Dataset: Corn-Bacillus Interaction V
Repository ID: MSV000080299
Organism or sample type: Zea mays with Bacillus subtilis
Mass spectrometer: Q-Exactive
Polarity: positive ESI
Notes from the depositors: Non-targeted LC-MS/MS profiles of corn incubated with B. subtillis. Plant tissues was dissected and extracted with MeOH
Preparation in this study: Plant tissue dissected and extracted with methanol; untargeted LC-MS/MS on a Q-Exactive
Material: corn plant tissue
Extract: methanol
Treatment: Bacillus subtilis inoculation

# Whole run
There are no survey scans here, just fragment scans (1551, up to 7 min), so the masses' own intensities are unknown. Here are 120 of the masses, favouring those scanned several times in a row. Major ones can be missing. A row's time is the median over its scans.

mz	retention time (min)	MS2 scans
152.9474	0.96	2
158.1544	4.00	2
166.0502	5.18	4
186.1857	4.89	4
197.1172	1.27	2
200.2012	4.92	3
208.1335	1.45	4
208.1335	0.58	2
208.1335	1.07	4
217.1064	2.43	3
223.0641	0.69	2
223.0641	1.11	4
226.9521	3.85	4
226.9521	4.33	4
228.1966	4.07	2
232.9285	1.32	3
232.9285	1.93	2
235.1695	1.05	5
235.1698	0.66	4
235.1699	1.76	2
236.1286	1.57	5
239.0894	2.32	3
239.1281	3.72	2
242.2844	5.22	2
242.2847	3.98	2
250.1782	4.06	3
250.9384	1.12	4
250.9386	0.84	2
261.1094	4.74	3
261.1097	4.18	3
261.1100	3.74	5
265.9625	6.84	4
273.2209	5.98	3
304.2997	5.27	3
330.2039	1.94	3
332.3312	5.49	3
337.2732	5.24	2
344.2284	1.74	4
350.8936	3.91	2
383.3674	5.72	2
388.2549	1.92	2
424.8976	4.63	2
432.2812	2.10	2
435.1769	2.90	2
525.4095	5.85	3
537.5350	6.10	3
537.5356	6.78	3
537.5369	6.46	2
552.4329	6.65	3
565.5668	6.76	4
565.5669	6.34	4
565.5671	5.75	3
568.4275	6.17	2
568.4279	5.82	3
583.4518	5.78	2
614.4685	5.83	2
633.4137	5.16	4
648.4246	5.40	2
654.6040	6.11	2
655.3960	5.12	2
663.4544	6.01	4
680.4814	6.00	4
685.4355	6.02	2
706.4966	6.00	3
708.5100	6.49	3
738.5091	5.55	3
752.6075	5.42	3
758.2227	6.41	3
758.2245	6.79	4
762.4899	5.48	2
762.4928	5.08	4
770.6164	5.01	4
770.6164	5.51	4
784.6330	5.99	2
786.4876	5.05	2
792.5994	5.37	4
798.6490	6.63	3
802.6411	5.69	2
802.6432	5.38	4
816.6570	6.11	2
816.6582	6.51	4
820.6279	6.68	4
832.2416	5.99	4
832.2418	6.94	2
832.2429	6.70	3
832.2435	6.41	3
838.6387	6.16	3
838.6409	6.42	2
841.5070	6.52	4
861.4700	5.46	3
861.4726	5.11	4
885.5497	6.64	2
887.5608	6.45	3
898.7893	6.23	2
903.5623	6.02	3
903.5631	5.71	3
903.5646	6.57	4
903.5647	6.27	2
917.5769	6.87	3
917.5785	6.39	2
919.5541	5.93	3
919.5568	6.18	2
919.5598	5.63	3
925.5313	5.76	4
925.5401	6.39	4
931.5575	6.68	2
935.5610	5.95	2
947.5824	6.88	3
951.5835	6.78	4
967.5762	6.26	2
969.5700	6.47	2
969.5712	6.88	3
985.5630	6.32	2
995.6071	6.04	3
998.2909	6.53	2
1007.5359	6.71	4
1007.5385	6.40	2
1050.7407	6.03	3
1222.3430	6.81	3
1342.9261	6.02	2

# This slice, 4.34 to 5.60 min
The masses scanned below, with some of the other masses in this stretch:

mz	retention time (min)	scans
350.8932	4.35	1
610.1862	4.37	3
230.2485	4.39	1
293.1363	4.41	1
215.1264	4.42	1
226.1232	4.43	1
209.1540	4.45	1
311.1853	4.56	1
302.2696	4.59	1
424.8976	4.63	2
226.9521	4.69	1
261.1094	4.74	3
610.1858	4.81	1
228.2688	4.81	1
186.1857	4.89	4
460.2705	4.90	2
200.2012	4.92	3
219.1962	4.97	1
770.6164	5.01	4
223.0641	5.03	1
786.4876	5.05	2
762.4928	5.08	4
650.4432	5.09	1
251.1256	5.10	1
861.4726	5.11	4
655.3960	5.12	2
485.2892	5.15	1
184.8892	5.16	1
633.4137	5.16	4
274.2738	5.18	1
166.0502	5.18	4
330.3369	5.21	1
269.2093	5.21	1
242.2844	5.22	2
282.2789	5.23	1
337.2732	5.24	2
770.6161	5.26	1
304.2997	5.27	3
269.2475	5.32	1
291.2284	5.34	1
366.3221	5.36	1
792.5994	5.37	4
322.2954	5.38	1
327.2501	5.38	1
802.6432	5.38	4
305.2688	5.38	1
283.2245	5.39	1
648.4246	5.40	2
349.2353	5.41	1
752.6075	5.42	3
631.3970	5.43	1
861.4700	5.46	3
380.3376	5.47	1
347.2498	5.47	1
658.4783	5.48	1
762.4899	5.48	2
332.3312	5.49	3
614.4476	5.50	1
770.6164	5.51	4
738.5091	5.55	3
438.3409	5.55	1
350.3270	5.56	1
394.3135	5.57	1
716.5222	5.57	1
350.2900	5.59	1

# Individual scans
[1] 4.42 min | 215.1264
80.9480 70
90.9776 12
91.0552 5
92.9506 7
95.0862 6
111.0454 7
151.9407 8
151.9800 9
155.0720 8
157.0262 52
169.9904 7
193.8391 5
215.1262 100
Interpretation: No formula scored well. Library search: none.

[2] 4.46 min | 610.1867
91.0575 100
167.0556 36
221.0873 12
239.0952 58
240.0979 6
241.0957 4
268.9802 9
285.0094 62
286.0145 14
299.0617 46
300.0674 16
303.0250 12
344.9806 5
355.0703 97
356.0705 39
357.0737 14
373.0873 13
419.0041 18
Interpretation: Likely siloxane background ion. Confidence 0.95.

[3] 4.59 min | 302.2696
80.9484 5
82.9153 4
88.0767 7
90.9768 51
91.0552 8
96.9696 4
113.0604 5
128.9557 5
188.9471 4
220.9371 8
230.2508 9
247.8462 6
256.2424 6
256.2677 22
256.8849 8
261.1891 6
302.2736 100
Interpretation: By mass alone: 91.0552 C7H7+, 88.0767 C4H10NO+. No formula scored well. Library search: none.

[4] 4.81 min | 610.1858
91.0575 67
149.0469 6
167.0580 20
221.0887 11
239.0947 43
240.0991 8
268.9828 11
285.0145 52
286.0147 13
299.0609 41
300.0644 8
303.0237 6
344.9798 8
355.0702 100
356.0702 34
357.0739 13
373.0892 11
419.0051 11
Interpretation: Likely siloxane background ion. Confidence 0.95.

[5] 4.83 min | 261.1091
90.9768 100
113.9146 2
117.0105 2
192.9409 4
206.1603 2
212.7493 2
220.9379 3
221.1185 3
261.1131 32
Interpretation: Likely inorganic or metal-containing ion. Confidence 0.80.

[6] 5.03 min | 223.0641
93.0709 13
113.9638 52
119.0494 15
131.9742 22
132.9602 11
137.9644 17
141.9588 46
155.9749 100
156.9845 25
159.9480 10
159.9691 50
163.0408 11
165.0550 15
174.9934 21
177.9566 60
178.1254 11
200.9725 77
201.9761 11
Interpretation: Likely inorganic or metal-containing ion. A better scan would help confirm this. Confidence 0.78.

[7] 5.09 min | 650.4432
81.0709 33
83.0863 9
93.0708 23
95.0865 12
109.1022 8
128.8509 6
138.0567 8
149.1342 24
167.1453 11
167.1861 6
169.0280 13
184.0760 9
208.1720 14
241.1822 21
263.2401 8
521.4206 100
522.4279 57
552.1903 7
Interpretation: By mass alone: 109.1022 C8H13+, 95.0865 C7H11+, 93.0708 C7H9+, 83.0863 C6H11+, 81.0709 C6H9+. No formula scored well. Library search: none.

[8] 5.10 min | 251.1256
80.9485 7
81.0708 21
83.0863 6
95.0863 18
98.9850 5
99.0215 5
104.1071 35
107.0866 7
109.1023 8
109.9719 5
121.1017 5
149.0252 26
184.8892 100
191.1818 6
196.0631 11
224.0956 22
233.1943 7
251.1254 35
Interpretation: Composition C12H20NaO4+; not identified further. This ion alone may not settle the call. Much of the strong signal is not assigned to this ion.

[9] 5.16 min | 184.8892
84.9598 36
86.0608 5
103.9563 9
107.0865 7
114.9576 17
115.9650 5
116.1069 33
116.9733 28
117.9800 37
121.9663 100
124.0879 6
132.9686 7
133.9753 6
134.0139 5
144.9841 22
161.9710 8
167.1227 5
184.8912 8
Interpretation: Likely inorganic or metal-containing ion. Confidence 0.80.

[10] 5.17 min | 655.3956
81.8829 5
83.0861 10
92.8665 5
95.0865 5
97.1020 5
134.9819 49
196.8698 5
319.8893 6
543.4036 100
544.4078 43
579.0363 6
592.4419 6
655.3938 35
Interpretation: By mass alone: 97.1020 C7H13+, 83.0861 C6H11+. Formula candidates: C33H61NaO9P+, score 0.17. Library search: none.

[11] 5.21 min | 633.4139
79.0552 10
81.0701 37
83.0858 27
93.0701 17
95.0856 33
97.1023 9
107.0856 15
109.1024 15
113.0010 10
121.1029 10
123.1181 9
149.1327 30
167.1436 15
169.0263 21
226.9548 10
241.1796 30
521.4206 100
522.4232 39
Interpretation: Tentatively the lipid PA 30:2;O (C33H61O9P, [M+H]+). Confidence 0.65.
Peak assignments: 521.4206 C32H57O5+; 241.1796 C14H25O3+; 169.0263 C4H10O5P+; 167.1436 C11H19O+; 149.1327 C11H17+; 113.0010 CH6O4P+; 107.0856 C8H11+; 97.1023 C7H13+; 95.0856 C7H11+; 93.0701 C7H9+; 83.0858 C6H11+; 81.0701 C6H9+; 79.0552 C6H7+

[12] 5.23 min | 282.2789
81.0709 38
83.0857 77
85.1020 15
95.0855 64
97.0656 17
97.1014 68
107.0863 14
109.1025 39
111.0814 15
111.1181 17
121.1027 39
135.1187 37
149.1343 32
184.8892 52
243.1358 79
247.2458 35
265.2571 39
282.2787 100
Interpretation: Composition C18H36NO+; not identified further.

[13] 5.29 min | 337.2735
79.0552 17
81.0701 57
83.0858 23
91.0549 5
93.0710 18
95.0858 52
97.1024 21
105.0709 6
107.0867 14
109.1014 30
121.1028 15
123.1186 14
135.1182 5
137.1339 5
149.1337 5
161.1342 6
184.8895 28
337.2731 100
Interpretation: Composition C21H37O3+; not identified further. May be an in-source fragment. Confidence 1.00.
Peak assignments: 337.2731 precursor; 109.1014 C8H13+; 105.0709 C8H9+; 95.0858 C7H11+; 93.0710 C7H9+; 91.0549 C7H7+; 83.0858 C6H11+; 81.0701 C6H9+; 79.0552 C6H7+

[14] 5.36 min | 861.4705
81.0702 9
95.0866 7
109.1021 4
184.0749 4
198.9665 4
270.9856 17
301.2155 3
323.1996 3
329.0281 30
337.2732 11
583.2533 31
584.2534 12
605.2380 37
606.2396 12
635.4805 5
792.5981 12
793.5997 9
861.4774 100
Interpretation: By mass alone: 109.1021 C8H13+, 95.0866 C7H11+, 81.0702 C6H9+. No formula scored well. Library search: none.

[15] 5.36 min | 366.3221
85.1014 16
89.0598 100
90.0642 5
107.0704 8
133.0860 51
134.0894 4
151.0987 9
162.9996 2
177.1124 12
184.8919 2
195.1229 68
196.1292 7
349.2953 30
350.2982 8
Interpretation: Ion C19H44NO5+, likely [M+NH4]+ of C19H40O5; structure open. Confidence 0.99. Class: Organooxygen compounds.
Peak assignments: 349.2953 C19H41O5+; 195.1229 C8H19O5+; 107.0704 C4H11O3+; 85.1014 C6H13+
Possible structures for C19H40O5 [M+NH4]+ (probability): 2-[2-[2-(2-undecoxyethoxy)ethoxy]ethoxy]ethanol, CCCCCCCCCCCOCCOCCOCCOCCO (0.49); something else (0.51)

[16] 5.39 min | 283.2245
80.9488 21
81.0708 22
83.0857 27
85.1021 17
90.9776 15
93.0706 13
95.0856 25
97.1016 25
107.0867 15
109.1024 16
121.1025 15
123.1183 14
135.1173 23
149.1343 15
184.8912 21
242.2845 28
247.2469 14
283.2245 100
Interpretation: Losses from the precursor: HCl to 247.2469. By mass alone: 85.1021 C6H13+, 83.0857 C6H11+, 81.0708 C6H9+. No formula scored well. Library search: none.

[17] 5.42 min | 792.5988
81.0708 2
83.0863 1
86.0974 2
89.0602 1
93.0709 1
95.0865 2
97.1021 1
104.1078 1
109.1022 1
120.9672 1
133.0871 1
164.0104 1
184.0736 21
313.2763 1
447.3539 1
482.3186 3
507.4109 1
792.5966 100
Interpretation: By mass alone: 95.0865 C7H11+, 86.0974 C5H12N+, 81.0708 C6H9+. No formula scored well. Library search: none.

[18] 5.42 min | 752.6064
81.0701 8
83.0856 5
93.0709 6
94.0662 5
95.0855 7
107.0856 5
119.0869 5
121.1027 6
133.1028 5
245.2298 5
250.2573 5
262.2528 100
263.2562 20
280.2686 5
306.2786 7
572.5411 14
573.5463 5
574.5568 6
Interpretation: Tentatively the lipid HexCer 38:3;O2 (C44H81NO8, [M+H]+). Confidence 0.51.
Peak assignments: 574.5568 C38H72NO2+; 572.5411 C38H70NO2+; 306.2786 C20H36NO+; 262.2528 C18H32N+; 107.0856 C8H11+; 95.0855 C7H11+; 94.0662 C6H8N+; 93.0709 C7H9+; 83.0856 C6H11+; 81.0701 C6H9+

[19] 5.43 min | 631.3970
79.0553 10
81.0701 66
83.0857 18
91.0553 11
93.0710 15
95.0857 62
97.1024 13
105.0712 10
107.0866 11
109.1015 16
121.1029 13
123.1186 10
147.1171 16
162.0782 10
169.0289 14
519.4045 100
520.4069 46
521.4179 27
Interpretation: Ion formula probably C31H61NaO9P+. This ion alone may not settle the call. Confidence 0.67.
Peak assignments: 521.4179 C30H58NaO5+; 519.4045 C30H56NaO5+; 147.1171 C11H15+; 109.1015 C8H13+; 107.0866 C8H11+; 95.0857 C7H11+; 93.0710 C7H9+; 91.0553 C7H7+; 83.0857 C6H11+; 81.0701 C6H9+; 79.0553 C6H7+

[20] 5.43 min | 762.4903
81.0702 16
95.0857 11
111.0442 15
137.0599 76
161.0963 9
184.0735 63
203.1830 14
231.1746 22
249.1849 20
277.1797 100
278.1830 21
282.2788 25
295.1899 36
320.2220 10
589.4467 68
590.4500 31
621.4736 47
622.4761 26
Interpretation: Losses from the precursor: C2H8NO4P to 621.4736. By mass alone: 95.0857 C7H11+, 81.0702 C6H9+. No formula scored well. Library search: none.

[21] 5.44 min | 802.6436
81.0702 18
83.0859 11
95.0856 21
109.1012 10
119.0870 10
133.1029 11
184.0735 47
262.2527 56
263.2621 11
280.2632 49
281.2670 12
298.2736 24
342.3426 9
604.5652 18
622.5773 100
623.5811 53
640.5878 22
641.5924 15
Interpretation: Losses from the precursor: C6H10O5 to 640.5878, C6H12O6 to 622.5773. By mass alone: 109.1012 C8H13+, 95.0856 C7H11+, 83.0859 C6H11+, 81.0702 C6H9+. No formula scored well. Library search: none.

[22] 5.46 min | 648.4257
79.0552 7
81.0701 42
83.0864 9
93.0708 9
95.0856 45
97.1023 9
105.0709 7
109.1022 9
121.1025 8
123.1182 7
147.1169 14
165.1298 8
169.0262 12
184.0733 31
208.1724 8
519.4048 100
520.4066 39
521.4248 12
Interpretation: By mass alone: 147.1169 C11H15+, 109.1022 C8H13+, 105.0709 C8H9+, 97.1023 C7H13+, 95.0856 C7H11+, 93.0708 C7H9+, 83.0864 C6H11+, 81.0701 C6H9+, 79.0552 C6H7+. Formula candidates: C40H58NO6+, score 0.37; C33H63NO9P+, score 0.37. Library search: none.

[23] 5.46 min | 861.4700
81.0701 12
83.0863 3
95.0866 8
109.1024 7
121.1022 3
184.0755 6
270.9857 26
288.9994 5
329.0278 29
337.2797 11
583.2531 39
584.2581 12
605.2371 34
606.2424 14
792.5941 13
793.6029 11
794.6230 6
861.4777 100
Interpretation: By mass alone: 121.1022 C9H13+, 95.0866 C7H11+, 83.0863 C6H11+, 81.0701 C6H9+. No formula scored well. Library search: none.

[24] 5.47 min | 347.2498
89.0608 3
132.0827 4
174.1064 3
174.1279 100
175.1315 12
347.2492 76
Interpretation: Possibly a dimer of the ion at 174.1279. By mass alone: 174.1279 C12H16N+. Formula candidates: C24H31N2+, score 0.16. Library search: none.

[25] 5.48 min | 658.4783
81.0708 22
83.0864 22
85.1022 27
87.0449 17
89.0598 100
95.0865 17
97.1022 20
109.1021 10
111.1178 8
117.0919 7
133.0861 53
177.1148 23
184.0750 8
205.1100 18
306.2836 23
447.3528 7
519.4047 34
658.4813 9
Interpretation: Ion formula probably C32H68NO12+. A better scan would help confirm this. Confidence 0.84.
Peak assignments: 658.4813 precursor; 205.1100 C12H15NO2+•; 184.0750 C12H10NO+; 177.1148 C11H15NO+•; 133.0861 C6H13O3+; 117.0919 C6H13O2+; 111.1178 C8H15+; 109.1021 C8H13+; 97.1022 C7H13+; 95.0865 C7H11+; 89.0598 C4H9O2+; 87.0449 C4H7O2+; 85.1022 C6H13+; 83.0864 C6H11+; 81.0708 C6H9+

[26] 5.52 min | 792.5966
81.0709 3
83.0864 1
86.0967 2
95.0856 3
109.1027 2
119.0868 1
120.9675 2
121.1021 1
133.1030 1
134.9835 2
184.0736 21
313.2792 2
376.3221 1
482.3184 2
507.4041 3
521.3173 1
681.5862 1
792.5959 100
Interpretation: By mass alone: 121.1021 C9H13+, 95.0856 C7H11+, 86.0967 C5H12N+, 83.0864 C6H11+, 81.0709 C6H9+. No formula scored well. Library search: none.

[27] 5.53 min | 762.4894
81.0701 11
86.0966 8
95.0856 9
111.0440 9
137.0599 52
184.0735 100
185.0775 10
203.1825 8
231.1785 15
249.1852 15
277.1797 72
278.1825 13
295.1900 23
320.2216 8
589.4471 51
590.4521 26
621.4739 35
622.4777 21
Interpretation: Losses from the precursor: C2H8NO4P to 621.4739. By mass alone: 95.0856 C7H11+, 86.0966 C5H12N+, 81.0701 C6H9+. No formula scored well. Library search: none.

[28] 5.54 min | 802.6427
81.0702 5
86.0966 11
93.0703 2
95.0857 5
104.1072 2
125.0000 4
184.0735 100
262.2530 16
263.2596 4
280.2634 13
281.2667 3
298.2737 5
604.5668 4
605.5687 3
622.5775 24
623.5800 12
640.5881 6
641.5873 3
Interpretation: Losses from the precursor: C6H12O6 to 622.5775. By mass alone: 86.0966 C5H12N+, 81.0702 C6H9+. No formula scored well. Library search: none.

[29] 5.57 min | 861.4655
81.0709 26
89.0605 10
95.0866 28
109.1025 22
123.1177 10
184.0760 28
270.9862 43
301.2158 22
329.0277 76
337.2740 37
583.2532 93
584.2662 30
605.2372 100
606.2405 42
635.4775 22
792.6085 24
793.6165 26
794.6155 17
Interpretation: By mass alone: 123.1177 C9H15+, 95.0866 C7H11+, 89.0605 C4H9O2+, 81.0709 C6H9+. No formula scored well. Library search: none.

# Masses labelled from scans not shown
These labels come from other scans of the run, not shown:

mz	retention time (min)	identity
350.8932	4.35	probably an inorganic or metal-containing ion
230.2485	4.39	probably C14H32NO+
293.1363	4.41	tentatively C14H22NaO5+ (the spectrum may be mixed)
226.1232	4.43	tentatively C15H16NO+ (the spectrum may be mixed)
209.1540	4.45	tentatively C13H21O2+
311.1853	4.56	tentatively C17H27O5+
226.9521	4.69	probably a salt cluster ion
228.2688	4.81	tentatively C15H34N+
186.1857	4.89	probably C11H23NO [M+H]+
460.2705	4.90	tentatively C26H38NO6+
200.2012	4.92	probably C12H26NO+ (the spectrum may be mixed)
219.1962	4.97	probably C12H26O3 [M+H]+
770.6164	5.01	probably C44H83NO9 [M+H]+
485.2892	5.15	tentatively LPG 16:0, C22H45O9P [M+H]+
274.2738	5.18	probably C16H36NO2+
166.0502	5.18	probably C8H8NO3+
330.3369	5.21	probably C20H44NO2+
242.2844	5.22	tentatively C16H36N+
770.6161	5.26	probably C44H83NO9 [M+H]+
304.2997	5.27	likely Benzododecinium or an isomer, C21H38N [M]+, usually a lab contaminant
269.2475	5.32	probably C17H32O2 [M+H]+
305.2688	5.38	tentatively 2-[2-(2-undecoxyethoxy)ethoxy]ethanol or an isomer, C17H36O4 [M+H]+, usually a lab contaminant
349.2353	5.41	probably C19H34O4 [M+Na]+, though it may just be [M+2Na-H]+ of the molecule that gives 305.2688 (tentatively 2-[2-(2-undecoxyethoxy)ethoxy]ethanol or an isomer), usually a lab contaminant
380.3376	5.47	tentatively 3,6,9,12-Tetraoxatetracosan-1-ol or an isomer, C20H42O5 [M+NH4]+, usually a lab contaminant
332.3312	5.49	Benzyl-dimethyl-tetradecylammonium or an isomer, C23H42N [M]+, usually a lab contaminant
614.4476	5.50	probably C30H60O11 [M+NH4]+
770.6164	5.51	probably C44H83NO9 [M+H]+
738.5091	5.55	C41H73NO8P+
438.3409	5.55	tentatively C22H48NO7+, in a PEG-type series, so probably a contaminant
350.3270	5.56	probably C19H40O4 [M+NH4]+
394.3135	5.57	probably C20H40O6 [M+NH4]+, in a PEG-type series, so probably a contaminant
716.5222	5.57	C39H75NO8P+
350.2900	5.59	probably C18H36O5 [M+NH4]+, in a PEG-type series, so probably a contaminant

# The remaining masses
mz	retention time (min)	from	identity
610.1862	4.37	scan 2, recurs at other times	probably a siloxane background ion (perhaps background, or a peak's tail)
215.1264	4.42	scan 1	unknown
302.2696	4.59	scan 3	unknown
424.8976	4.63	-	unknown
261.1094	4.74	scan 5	probably an inorganic or metal-containing ion
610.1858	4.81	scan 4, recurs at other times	probably a siloxane background ion (perhaps background, or a peak's tail)
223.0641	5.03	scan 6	probably an inorganic or metal-containing ion
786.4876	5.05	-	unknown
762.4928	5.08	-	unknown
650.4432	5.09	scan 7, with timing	probably [M+NH4]+ of the molecule that gives 633.4137 (tentatively PA 30:2;O)
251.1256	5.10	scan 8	probably C12H20NaO4+ (the spectrum may be mixed)
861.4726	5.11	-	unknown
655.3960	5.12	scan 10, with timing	probably [M+Na]+ of the molecule that gives 633.4137 (tentatively PA 30:2;O)
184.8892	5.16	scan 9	probably an inorganic or metal-containing ion
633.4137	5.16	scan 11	tentatively PA 30:2;O, C33H61O9P [M+H]+
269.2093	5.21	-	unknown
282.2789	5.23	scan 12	probably C18H36NO+
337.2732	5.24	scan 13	C21H37O3+
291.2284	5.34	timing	probably [M+Na]+ of the molecule that gives 269.2475 (C17H32O2)
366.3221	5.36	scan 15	probably C19H40O5 [M+NH4]+
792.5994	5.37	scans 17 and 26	unknown
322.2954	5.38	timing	probably [M+NH4]+ of the molecule that gives 305.2688 (tentatively 2-[2-(2-undecoxyethoxy)ethoxy]ethanol or an isomer), usually a lab contaminant
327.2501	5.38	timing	probably [M+Na]+ of the molecule that gives 305.2688 (tentatively 2-[2-(2-undecoxyethoxy)ethoxy]ethanol or an isomer), usually a lab contaminant
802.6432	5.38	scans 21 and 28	unknown
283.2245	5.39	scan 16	unknown
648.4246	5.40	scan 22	unknown
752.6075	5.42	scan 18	tentatively HexCer 38:3;O2, C44H81NO8 [M+H]+
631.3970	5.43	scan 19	tentatively C31H61NaO9P+
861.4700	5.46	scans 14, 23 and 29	unknown
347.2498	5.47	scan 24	unknown
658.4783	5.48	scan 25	tentatively C32H68NO12+
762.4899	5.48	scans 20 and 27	unknown

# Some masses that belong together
- At 5.16 min, 3 masses probably come from one molecule, tentatively PA 30:2;O (C33H61O9P): 633.4137 [M+H]+, 655.3960 [M+Na]+ and 650.4432 [M+NH4]+.
- At 5.32 min, 2 masses probably come from one molecule, C17H32O2: 269.2475 [M+H]+ and 291.2284 [M+Na]+.
- At 5.38 min, 3 masses probably come from one molecule, tentatively 2-[2-(2-undecoxyethoxy)ethoxy]ethanol or an isomer (C17H36O4), usually a lab contaminant: 305.2688 [M+H]+, 327.2501 [M+Na]+ and 322.2954 [M+NH4]+.